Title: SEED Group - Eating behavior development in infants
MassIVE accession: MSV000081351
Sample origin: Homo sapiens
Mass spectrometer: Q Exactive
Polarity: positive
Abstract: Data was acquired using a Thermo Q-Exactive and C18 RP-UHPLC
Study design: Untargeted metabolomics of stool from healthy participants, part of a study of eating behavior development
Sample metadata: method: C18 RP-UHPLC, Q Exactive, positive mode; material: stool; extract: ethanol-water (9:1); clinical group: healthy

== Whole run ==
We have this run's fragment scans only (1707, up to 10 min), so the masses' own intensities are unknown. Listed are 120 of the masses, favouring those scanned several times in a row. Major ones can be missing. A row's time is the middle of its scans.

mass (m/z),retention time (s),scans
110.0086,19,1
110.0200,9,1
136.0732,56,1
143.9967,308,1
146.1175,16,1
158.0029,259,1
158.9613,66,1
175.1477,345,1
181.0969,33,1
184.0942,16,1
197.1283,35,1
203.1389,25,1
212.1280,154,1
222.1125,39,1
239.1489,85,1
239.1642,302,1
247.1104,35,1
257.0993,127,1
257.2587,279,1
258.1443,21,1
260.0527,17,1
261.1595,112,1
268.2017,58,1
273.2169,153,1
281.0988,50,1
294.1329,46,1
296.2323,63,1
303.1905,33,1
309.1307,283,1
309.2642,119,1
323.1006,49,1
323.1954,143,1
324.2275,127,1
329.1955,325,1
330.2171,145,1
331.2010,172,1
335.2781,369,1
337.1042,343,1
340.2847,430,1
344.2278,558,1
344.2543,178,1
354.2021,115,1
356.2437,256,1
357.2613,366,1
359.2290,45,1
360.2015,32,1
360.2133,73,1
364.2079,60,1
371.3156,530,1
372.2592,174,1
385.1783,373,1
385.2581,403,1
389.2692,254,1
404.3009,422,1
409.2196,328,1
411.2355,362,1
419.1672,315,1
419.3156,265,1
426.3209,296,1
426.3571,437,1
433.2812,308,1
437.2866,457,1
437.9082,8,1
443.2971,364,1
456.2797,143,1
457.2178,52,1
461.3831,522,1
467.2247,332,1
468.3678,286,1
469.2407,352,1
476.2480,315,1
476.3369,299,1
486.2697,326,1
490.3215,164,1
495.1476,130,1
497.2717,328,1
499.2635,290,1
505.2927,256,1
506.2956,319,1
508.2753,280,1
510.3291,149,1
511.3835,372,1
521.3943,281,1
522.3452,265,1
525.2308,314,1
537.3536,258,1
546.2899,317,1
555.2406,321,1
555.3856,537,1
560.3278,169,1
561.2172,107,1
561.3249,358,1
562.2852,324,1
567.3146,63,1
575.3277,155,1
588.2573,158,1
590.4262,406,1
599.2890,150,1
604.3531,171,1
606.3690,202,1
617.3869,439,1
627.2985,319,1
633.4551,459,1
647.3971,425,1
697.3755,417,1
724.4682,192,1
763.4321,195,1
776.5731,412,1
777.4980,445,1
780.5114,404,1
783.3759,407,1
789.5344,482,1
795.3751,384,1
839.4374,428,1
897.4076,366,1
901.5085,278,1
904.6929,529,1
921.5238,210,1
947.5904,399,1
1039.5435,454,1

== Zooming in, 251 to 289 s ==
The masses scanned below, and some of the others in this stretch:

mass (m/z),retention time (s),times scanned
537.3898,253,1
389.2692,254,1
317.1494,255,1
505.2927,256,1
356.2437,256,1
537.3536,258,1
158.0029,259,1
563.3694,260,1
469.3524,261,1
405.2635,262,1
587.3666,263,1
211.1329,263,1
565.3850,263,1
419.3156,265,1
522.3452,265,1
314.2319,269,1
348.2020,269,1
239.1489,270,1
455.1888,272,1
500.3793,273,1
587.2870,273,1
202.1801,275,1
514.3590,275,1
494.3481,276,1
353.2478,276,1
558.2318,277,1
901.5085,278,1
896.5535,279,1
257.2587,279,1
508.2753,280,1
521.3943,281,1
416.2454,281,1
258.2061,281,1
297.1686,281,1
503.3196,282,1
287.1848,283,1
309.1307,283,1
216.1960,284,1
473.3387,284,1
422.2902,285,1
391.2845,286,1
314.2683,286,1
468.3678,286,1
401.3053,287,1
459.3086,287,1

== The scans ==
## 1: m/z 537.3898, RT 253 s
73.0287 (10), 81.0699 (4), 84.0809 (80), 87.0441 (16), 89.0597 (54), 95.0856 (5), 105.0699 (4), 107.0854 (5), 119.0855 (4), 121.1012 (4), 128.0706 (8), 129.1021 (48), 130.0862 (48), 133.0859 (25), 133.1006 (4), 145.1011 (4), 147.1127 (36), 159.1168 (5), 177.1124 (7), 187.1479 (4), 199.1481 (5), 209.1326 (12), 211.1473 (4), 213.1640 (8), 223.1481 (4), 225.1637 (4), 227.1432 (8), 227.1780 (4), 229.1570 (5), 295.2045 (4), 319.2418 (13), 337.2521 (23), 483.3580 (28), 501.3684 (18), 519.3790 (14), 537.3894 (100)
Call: Formula C30H52N2O6, ion [M+H]+. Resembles Lys-CA (CC(CCC(=O)NC(CCCCN)C(=O)O)C1CCC2C3C(O)CC4CC(O)CCC4(C)C3CC(O)C12C) but not peak for peak; possibly an isomer.
Fragment ions:
m/z 81.0699 C6H9+
m/z 84.0809 C5H10N+
m/z 95.0856 C7H11+
m/z 105.0699 C8H9+
m/z 107.0854 C8H11+
m/z 119.0855 C9H11+
m/z 121.1012 C9H13+
m/z 128.0706 C6H10NO2+
m/z 129.1021 C6H13N2O+
m/z 130.0862 C6H12NO2+
m/z 145.1011 C11H13+
m/z 147.1127 C6H15N2O2+
m/z 159.1168 C12H15+
m/z 199.1481 C15H19+
m/z 209.1326 C16H17+
m/z 211.1473 C16H19+
m/z 213.1640 C16H21+
m/z 223.1481 C17H19+
m/z 225.1637 C17H21+
m/z 227.1432 C16H19O+
m/z 295.2045 C21H27O+
m/z 483.3580 C30H47N2O3+ loss of 3 H2O
m/z 501.3684 C30H49N2O4+ loss of 2 H2O
m/z 519.3790 C30H51N2O5+ loss of H2O
m/z 537.3894 precursor

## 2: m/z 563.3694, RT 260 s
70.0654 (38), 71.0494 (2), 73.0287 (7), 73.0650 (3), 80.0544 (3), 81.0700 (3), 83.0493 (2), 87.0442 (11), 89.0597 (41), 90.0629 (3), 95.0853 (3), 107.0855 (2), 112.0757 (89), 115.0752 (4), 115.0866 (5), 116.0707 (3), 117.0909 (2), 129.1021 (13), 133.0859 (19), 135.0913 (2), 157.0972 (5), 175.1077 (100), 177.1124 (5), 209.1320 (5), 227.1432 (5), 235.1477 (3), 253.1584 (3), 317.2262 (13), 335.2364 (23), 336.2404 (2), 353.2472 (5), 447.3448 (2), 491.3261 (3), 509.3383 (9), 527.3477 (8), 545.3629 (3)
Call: Ion C31H51N2O7+, likely [M+H]+ of C31H50N2O7; structure open. Likely class: Steroids and steroid derivatives.
Fragment ions:
m/z 70.0654 C4H8N+
m/z 73.0287 C3H5O2+
m/z 87.0442 C4H7O2+
m/z 112.0757 C6H10NO+
m/z 115.0866 C5H11N2O+
m/z 129.1021 C6H13N2O+
m/z 157.0972 C7H13N2O2+
m/z 175.1077 C7H15N2O3+
m/z 209.1320 C16H17+
m/z 227.1432 C16H19O+
m/z 353.2472 C24H33O2+
m/z 509.3383 C31H45N2O4+ loss of 3 H2O
m/z 527.3477 C31H47N2O5+ loss of 2 H2O
Possible structures for C31H50N2O7 [M+H]+ (probability):
CC(=O)NCCCC(NC(=O)CCC(C)C1CCC2C3C(=O)CC4CC(O)CCC4(C)C3CC(O)C12C)C(=O)O (in silico), p=0.10
not listed, p=0.90

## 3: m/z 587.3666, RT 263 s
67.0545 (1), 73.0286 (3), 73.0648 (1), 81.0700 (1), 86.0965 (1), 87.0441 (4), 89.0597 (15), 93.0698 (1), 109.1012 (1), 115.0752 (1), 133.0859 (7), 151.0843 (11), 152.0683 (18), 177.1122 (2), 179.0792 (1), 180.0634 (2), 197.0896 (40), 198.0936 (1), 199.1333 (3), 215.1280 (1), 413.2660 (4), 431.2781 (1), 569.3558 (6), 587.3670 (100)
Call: Level 3: C31H52N2O7 | [M+Na]+ | N-acetyl-ornithine-CA or isomer | CC(=O)NCCCC(NC(=O)CCC(C)C1CCC2C3C(O)CC4CC(O)CCC4(C)C3CC(O)C12C)C(=O)O.
Fragment ions:
m/z 151.0843 C6H12N2NaO+
m/z 152.0683 C6H11NNaO2+
m/z 179.0792 C7H12N2NaO2+
m/z 180.0634 C7H11NNaO3+
m/z 197.0896 C7H14N2NaO3+
m/z 569.3558 C31H50N2NaO6+ loss of H2O
m/z 587.3670 precursor

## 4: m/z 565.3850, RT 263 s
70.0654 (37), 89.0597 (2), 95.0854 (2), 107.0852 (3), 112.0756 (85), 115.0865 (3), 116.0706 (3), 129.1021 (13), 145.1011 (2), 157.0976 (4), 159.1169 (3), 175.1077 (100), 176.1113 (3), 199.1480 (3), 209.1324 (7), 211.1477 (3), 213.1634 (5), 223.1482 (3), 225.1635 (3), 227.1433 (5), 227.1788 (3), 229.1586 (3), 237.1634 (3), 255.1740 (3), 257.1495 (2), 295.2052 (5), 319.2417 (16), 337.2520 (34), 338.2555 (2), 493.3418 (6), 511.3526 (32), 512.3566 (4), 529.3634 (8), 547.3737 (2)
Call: Comes out with scan 3, and the two masses fit one molecule, C31H52N2O7, as [M+Na]+ there and [M+H]+ here. Formula C31H52N2O7, ion [M+H]+. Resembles N-acetyl-ornithine-CA (CC(=O)NCCCC(NC(=O)CCC(C)C1CCC2C3C(O)CC4CC(O)CCC4(C)C3CC(O)C12C)C(=O)O) but not peak for peak; possibly an isomer.
Fragment ions:
m/z 70.0654 C4H8N+
m/z 95.0854 C7H11+
m/z 107.0852 C8H11+
m/z 112.0756 C6H10NO+
m/z 115.0865 C5H11N2O+
m/z 116.0706 C5H10NO2+
m/z 129.1021 C6H13N2O+
m/z 145.1011 C11H13+
m/z 157.0976 C7H13N2O2+
m/z 159.1169 C12H15+
m/z 175.1077 C7H15N2O3+
m/z 199.1480 C15H19+
m/z 209.1324 C16H17+
m/z 211.1477 C16H19+
m/z 213.1634 C16H21+
m/z 223.1482 C17H19+
m/z 225.1635 C17H21+
m/z 227.1433 C16H19O+
m/z 227.1788 C17H23+
m/z 229.1586 C16H21O+
m/z 237.1634 C18H21+
m/z 295.2052 C21H27O+

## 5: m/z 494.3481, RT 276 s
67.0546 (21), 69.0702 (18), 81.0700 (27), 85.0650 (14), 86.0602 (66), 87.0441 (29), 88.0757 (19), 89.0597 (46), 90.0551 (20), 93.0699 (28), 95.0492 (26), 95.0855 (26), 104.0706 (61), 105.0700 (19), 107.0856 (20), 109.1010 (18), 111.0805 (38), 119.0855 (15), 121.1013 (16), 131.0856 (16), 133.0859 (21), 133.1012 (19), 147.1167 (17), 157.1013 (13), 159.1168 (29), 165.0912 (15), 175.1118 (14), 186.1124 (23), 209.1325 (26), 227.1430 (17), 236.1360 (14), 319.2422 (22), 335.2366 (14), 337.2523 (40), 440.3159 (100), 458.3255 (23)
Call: Ion C28H48NO6+, likely [M+H]+ of C28H47NO6; structure open. Likely class: Steroids and steroid derivatives.
Fragment ions:
m/z 67.0546 C5H7+
m/z 69.0702 C5H9+
m/z 81.0700 C6H9+
m/z 85.0650 C5H9O+
m/z 86.0602 C4H8NO+
m/z 87.0441 C4H7O2+
m/z 88.0757 C4H10NO+
m/z 90.0551 C3H8NO2+
m/z 93.0699 C7H9+
m/z 95.0492 C6H7O+
m/z 95.0855 C7H11+
m/z 104.0706 C4H10NO2+
m/z 105.0700 C8H9+
m/z 107.0856 C8H11+
m/z 109.1010 C8H13+
m/z 111.0805 C7H11O+
m/z 119.0855 C9H11+
m/z 121.1013 C9H13+
m/z 131.0856 C10H11+
m/z 147.1167 C11H15+
m/z 157.1013 C12H13+
m/z 159.1168 C12H15+
m/z 165.0912 C10H13O2+
m/z 175.1118 C12H15O+
m/z 186.1124 C9H16NO3+
m/z 209.1325 C16H17+
m/z 227.1430 C16H19O+
m/z 440.3159 C28H42NO3+ loss of 3 H2O
m/z 458.3255 C28H44NO4+ loss of 2 H2O

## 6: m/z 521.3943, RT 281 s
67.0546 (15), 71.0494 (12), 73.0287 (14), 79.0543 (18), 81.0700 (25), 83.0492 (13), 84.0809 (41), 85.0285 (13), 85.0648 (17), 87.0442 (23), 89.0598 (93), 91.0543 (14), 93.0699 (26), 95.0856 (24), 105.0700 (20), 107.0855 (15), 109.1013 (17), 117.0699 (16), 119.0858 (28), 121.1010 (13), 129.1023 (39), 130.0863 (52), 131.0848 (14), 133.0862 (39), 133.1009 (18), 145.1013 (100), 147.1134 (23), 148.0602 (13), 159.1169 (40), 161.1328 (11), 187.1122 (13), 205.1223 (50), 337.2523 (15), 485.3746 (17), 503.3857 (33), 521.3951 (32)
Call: Ion C30H53N2O5+, likely [M+H]+ of C30H52N2O5; structure open. Likely class: Steroids and steroid derivatives.
Fragment ions:
m/z 67.0546 C5H7+
m/z 71.0494 C4H7O+
m/z 73.0287 C3H5O2+
m/z 79.0543 C6H7+
m/z 81.0700 C6H9+
m/z 83.0492 C5H7O+
m/z 84.0809 C5H10N+
m/z 85.0285 C4H5O2+
m/z 85.0648 C5H9O+
m/z 87.0442 C4H7O2+
m/z 91.0543 C7H7+
m/z 93.0699 C7H9+
m/z 95.0856 C7H11+
m/z 105.0700 C8H9+
m/z 107.0855 C8H11+
m/z 109.1013 C8H13+
m/z 117.0699 C9H9+
m/z 119.0858 C9H11+
m/z 121.1010 C9H13+
m/z 129.1023 C6H13N2O+
m/z 130.0863 C6H12NO2+
m/z 131.0848 C10H11+
m/z 145.1013 C11H13+
m/z 147.1134 C6H15N2O2+
m/z 148.0602 C5H10NO4+
m/z 159.1169 C12H15+
m/z 161.1328 C12H17+
m/z 187.1122 C13H15O+
m/z 205.1223 C13H17O2+
m/z 485.3746 C30H49N2O3+ loss of 2 H2O
m/z 503.3857 C30H51N2O4+ loss of H2O
m/z 521.3951 precursor

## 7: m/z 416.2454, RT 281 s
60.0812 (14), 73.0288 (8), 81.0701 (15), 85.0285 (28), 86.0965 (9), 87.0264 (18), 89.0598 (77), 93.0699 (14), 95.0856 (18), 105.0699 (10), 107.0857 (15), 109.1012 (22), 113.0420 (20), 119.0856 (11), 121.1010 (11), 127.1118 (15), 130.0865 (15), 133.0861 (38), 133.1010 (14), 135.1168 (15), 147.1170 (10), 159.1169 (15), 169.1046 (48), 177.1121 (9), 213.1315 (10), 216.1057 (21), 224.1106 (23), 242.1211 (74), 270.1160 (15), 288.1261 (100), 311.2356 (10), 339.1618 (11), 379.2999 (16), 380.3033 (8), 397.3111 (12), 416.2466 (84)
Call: Best ion formula, uncertain: C21H38NO5S+. A better scan would help confirm this.
Fragment ions:
m/z 60.0812 C3H10N+
m/z 73.0288 C3H5O2+
m/z 81.0701 C6H9+
m/z 85.0285 C4H5O2+
m/z 86.0965 C5H12N+
m/z 87.0264 C4H7S+
m/z 93.0699 C7H9+
m/z 95.0856 C7H11+
m/z 105.0699 C8H9+
m/z 107.0857 C8H11+
m/z 109.1012 C8H13+
m/z 113.0420 C6H9S+
m/z 119.0856 C9H11+
m/z 121.1010 C9H13+
m/z 127.1118 C8H15O+
m/z 130.0865 C6H12NO2+
m/z 135.1168 C10H15+
m/z 147.1170 C11H15+
m/z 159.1169 C12H15+
m/z 169.1046 C10H17S+
m/z 213.1315 C12H21OS+
m/z 216.1057 C10H18NO2S+
m/z 224.1106 C12H18NOS+
m/z 242.1211 C12H20NO2S+
m/z 270.1160 C13H20NO3S+
m/z 288.1261 C13H22NO4S+
m/z 339.1618 C18H27O4S+
m/z 416.2466 precursor

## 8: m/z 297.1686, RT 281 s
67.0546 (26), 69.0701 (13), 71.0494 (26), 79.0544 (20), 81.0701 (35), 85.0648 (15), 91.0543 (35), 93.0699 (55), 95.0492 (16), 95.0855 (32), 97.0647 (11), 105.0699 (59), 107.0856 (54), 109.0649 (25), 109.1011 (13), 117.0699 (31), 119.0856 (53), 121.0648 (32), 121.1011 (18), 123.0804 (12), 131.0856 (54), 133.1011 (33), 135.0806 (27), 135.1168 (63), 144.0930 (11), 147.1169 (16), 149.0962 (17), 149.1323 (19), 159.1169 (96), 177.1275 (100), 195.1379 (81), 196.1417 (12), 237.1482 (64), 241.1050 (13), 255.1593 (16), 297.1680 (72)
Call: Best ion formula, uncertain: C16H25O5+. This spectrum alone may not be enough to confirm it.
Fragment ions:
m/z 67.0546 C5H7+
m/z 69.0701 C5H9+
m/z 71.0494 C4H7O+
m/z 79.0544 C6H7+
m/z 81.0701 C6H9+
m/z 85.0648 C5H9O+
m/z 91.0543 C7H7+
m/z 93.0699 C7H9+
m/z 95.0492 C6H7O+
m/z 95.0855 C7H11+
m/z 97.0647 C6H9O+
m/z 105.0699 C8H9+
m/z 107.0856 C8H11+
m/z 109.0649 C7H9O+
m/z 109.1011 C8H13+
m/z 117.0699 C9H9+
m/z 119.0856 C9H11+
m/z 121.0648 C8H9O+
m/z 121.1011 C9H13+
m/z 123.0804 C8H11O+
m/z 131.0856 C10H11+
m/z 135.0806 C9H11O+
m/z 135.1168 C10H15+
m/z 144.0930 C11H12+•
m/z 147.1169 C11H15+
m/z 149.0962 C10H13O+
m/z 149.1323 C11H17+
m/z 159.1169 C12H15+
m/z 177.1275 C12H17O+
m/z 195.1379 C12H19O2+
m/z 237.1482 C14H21O3+ loss of C2H4O2
m/z 255.1593 C14H23O4+ loss of C2H2O
m/z 297.1680 precursor

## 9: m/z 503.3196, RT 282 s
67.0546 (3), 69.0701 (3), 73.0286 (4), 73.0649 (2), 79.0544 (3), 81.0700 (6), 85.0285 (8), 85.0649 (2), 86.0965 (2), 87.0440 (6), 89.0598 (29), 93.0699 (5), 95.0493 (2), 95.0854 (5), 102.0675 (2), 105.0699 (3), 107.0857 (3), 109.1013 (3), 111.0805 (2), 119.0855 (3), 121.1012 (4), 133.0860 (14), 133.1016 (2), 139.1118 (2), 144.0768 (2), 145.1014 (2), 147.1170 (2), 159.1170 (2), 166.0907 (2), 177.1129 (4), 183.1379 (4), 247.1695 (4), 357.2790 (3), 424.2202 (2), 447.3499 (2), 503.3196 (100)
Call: Tentative formulas, best first: C26H47O9+, score 0.39. Fragments with one fitting formula: 159.1170 C12H15+, 147.1170 C11H15+, 145.1014 C11H13+, 144.0768 C5H10N3O2+, 139.1118 C9H15O+, 121.1012 C9H13+, 119.0855 C9H11+, 111.0805 C7H11O+, 109.1013 C8H13+, 107.0857 C8H11+, 105.0699 C8H9+, 95.0854 C7H11+, 95.0493 C6H7O+, 93.0699 C7H9+, 89.0598 C4H9O2+, 87.0440 C4H7O2+, 86.0965 C5H12N+, 85.0649 C5H9O+, 85.0285 C4H5O2+, 81.0700 C6H9+, 79.0544 C6H7+, 73.0649 C4H9O+, 73.0286 C3H5O2+, 69.0701 C5H9+, 67.0546 C5H7+. Often a marker: 89.0598 (polyethylene glycol unit); isomers are possible.

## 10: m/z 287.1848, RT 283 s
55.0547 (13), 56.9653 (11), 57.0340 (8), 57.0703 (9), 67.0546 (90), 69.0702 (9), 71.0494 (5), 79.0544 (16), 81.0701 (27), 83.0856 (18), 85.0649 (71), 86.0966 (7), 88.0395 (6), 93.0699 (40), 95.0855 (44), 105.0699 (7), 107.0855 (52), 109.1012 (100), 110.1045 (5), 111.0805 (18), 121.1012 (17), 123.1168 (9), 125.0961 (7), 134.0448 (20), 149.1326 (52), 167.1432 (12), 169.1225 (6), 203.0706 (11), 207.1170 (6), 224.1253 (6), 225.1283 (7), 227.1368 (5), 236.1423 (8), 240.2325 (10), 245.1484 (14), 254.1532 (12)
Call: Ion C15H27O5+, likely [M+H]+ of C15H26O5; structure open.
Fragment ions:
m/z 55.0547 C4H7+
m/z 57.0340 C3H5O+
m/z 57.0703 C4H9+
m/z 67.0546 C5H7+
m/z 69.0702 C5H9+
m/z 71.0494 C4H7O+
m/z 79.0544 C6H7+
m/z 81.0701 C6H9+
m/z 83.0856 C6H11+
m/z 85.0649 C5H9O+
m/z 93.0699 C7H9+
m/z 95.0855 C7H11+
m/z 105.0699 C8H9+
m/z 107.0855 C8H11+
m/z 109.1012 C8H13+
m/z 111.0805 C7H11O+
m/z 121.1012 C9H13+
m/z 123.1168 C9H15+
m/z 125.0961 C8H13O+
m/z 149.1326 C11H17+
m/z 167.1432 C11H19O+
m/z 169.1225 C10H17O2+

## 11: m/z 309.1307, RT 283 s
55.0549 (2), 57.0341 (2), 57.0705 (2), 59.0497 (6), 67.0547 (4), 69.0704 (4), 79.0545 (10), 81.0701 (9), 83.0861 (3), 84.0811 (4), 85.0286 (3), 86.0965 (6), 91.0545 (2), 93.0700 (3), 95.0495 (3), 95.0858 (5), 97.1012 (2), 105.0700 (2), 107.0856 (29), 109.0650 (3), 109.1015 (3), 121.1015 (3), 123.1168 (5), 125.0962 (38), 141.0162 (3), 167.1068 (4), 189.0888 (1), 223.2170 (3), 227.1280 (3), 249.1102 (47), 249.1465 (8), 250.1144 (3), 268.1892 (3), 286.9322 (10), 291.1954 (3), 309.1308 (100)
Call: Neutral losses: C2H4O2 to 249.1102. Fragments with one fitting formula: 125.0962 C8H13O+, 123.1168 C9H15+, 121.1015 C9H13+, 109.1015 C8H13+, 109.0650 C7H9O+, 107.0856 C8H11+, 97.1012 C7H13+, 95.0858 C7H11+, 95.0495 C6H7O+, 93.0700 C7H9+, 86.0965 C5H12N+, 85.0286 C4H5O2+, 84.0811 C5H10N+, 83.0861 C6H11+, 81.0701 C6H9+, 79.0545 C6H7+, 69.0704 C5H9+, 67.0547 C5H7+, 59.0497 C3H7O+, 57.0705 C4H9+, 57.0341 C3H5O+, 55.0549 C4H7+.

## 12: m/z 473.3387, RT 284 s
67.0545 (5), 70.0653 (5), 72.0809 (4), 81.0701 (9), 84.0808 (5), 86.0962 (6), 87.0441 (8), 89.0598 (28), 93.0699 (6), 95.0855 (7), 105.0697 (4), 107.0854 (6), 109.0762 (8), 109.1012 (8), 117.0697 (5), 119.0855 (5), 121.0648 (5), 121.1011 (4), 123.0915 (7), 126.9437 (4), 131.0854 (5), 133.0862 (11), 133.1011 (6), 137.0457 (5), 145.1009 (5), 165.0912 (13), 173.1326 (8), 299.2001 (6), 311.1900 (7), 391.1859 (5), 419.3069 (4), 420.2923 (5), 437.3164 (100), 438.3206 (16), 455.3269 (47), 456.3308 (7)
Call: Neutral losses: H2O to 455.3269, 2 H2O to 437.3164. Fragments with one fitting formula: 173.1326 C13H17+, 137.0457 C5H5N4O+, 131.0854 C10H11+, 123.0915 C7H11N2+, 109.1012 C8H13+, 109.0762 C6H9N2+, 107.0854 C8H11+, 95.0855 C7H11+, 93.0699 C7H9+, 89.0598 C4H9O2+, 87.0441 C4H7O2+, 86.0962 C5H12N+, 81.0701 C6H9+. Often a marker: 89.0598 (polyethylene glycol unit); isomers are possible.

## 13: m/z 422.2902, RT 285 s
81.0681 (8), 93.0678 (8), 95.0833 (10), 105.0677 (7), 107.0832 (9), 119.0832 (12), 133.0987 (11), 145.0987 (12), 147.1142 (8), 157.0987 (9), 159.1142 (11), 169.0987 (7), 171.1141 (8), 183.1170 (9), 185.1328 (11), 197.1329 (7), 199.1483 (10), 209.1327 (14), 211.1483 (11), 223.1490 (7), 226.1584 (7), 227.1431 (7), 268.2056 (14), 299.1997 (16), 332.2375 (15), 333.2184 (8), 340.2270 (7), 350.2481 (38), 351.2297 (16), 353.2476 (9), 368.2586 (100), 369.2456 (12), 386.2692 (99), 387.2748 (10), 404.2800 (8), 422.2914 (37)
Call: Ion C24H40NO5+, likely [M+H]+ of C24H39NO5; structure open. Likely class: Steroids and steroid derivatives.
Fragment ions:
m/z 183.1170 C14H15+
m/z 185.1328 C14H17+
m/z 197.1329 C15H17+
m/z 199.1483 C15H19+
m/z 209.1327 C16H17+
m/z 211.1483 C16H19+
m/z 223.1490 C17H19+
m/z 226.1584 C16H20N+
m/z 227.1431 C16H19O+
m/z 332.2375 C24H30N+
m/z 340.2270 C22H30NO2+
m/z 350.2481 C24H32NO+
m/z 368.2586 C24H34NO2+ loss of 3 H2O
m/z 386.2692 C24H36NO3+ loss of 2 H2O
m/z 404.2800 C24H38NO4+ loss of H2O
m/z 422.2914 precursor
Possible structures for C24H39NO5 [M+H]+ (probability):
CC(CCC(=O)O)C1CCC2C3C(O)CC4CC(O)CCC4(C)C3CC(=O)NC12C, p=0.06
CC(CCC(=O)O)C1CCC2C3C(=NO)CC4CC(O)CCC4(C)C3CC(O)C12C (in silico), p=0.06
CC(CCC(=O)O)C1CCC2C3C(O)CC4CC(=NO)CCC4(C)C3CC(O)C12C (in silico), p=0.04
not listed, p=0.84

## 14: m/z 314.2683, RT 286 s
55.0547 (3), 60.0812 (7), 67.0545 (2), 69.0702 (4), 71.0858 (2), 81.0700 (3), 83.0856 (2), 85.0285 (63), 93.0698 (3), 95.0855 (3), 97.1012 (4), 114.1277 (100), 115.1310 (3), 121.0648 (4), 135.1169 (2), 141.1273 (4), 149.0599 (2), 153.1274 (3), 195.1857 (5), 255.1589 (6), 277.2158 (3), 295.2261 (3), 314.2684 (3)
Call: Best ion formula, uncertain: C18H36NO3+.
Fragment ions:
m/z 60.0812 C3H10N+
m/z 85.0285 C4H5O2+
m/z 114.1277 C7H16N+
m/z 121.0648 C8H9O+
m/z 314.2684 precursor

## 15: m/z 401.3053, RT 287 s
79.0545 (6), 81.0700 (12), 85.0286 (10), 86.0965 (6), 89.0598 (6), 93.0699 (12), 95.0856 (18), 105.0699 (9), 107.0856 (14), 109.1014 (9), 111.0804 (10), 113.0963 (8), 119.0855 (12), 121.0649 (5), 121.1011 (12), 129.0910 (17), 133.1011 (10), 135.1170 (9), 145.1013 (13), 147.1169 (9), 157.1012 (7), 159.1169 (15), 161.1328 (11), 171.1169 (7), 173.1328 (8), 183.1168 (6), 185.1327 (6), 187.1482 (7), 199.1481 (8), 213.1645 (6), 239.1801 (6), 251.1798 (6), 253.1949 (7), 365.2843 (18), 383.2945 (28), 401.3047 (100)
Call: Neutral losses: H2O to 383.2945, 2 H2O to 365.2843. Fragments with one fitting formula: 173.1328 C13H17+, 171.1169 C13H15+, 161.1328 C12H17+, 159.1169 C12H15+, 157.1012 C12H13+, 147.1169 C11H15+, 145.1013 C11H13+, 135.1170 C10H15+, 129.0910 C7H13O2+, 121.1011 C9H13+, 121.0649 C8H9O+, 119.0855 C9H11+, 113.0963 C7H13O+, 111.0804 C7H11O+, 109.1014 C8H13+, 107.0856 C8H11+, 105.0699 C8H9+, 95.0856 C7H11+, 93.0699 C7H9+, 89.0598 C4H9O2+, 86.0965 C5H12N+, 85.0286 C4H5O2+, 81.0700 C6H9+, 79.0545 C6H7+. Often a marker: 89.0598 (polyethylene glycol unit), 86.0965 (leucine or isoleucine immonium); isomers are possible.

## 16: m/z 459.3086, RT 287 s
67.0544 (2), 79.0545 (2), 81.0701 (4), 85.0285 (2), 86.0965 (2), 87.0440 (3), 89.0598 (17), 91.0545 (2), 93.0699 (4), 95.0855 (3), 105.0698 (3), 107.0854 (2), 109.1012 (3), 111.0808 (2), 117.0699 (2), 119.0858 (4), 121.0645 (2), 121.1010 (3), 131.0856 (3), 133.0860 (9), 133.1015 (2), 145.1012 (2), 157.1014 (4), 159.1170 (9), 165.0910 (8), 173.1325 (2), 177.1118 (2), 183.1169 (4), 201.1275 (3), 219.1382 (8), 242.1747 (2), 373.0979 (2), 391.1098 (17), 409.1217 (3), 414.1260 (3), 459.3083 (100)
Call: Fragments with one fitting formula: 173.1325 C13H17+, 159.1170 C12H15+, 157.1014 C12H13+, 145.1012 C11H13+, 131.0856 C10H11+, 121.1010 C9H13+, 119.0858 C9H11+, 117.0699 C9H9+, 111.0808 C7H11O+, 109.1012 C8H13+, 107.0854 C8H11+, 105.0698 C8H9+, 95.0855 C7H11+, 93.0699 C7H9+, 91.0545 C7H7+, 89.0598 C4H9O2+, 87.0440 C4H7O2+, 86.0965 C5H12N+, 85.0285 C4H5O2+, 81.0701 C6H9+, 79.0545 C6H7+, 67.0544 C5H7+. Often a marker: 89.0598 (polyethylene glycol unit); isomers are possible.

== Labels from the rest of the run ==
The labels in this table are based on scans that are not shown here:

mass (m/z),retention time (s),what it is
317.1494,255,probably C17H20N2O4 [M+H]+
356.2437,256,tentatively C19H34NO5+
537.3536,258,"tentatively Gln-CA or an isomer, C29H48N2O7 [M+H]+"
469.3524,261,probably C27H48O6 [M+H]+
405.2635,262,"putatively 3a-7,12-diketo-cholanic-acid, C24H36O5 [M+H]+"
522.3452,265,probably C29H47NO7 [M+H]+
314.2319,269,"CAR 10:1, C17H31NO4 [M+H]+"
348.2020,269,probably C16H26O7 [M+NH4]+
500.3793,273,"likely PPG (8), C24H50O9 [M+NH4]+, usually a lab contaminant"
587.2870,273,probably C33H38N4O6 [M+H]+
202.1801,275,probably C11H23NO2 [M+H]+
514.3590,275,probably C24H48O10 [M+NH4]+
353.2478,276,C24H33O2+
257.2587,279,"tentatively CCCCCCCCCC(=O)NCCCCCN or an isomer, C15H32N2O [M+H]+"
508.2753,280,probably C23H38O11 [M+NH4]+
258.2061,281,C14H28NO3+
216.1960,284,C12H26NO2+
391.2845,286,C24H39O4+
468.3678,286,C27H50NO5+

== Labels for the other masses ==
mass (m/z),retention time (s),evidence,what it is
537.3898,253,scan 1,"tentatively Lys-CA or an isomer, C30H52N2O6 [M+H]+"
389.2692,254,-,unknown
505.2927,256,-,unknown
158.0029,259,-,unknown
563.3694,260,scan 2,probably C31H50N2O7 [M+H]+
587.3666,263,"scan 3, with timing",probably [M+Na]+ of the molecule that gives 565.3850 (tentatively N-acetyl-ornithine-CA or an isomer)
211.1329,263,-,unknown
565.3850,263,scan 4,"tentatively N-acetyl-ornithine-CA or an isomer, C31H52N2O7 [M+H]+"
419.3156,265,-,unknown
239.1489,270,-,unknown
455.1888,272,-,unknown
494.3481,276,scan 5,probably C28H47NO6 [M+H]+
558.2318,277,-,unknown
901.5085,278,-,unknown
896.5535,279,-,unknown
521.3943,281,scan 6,probably C30H52N2O5 [M+H]+
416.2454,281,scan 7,tentatively C21H38NO5S+
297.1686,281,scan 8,tentatively C16H25O5+
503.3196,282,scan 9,unknown
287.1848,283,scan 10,probably C15H26O5 [M+H]+
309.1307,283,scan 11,unknown
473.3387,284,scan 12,unknown
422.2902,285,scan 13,probably C24H39NO5 [M+H]+
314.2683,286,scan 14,tentatively C18H36NO3+
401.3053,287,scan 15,unknown
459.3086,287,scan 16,unknown

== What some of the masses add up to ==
- At 263 s, 2 masses probably come from one molecule, tentatively N-acetyl-ornithine-CA or an isomer (C31H52N2O7): 565.3850 [M+H]+ and 587.3666 [M+Na]+.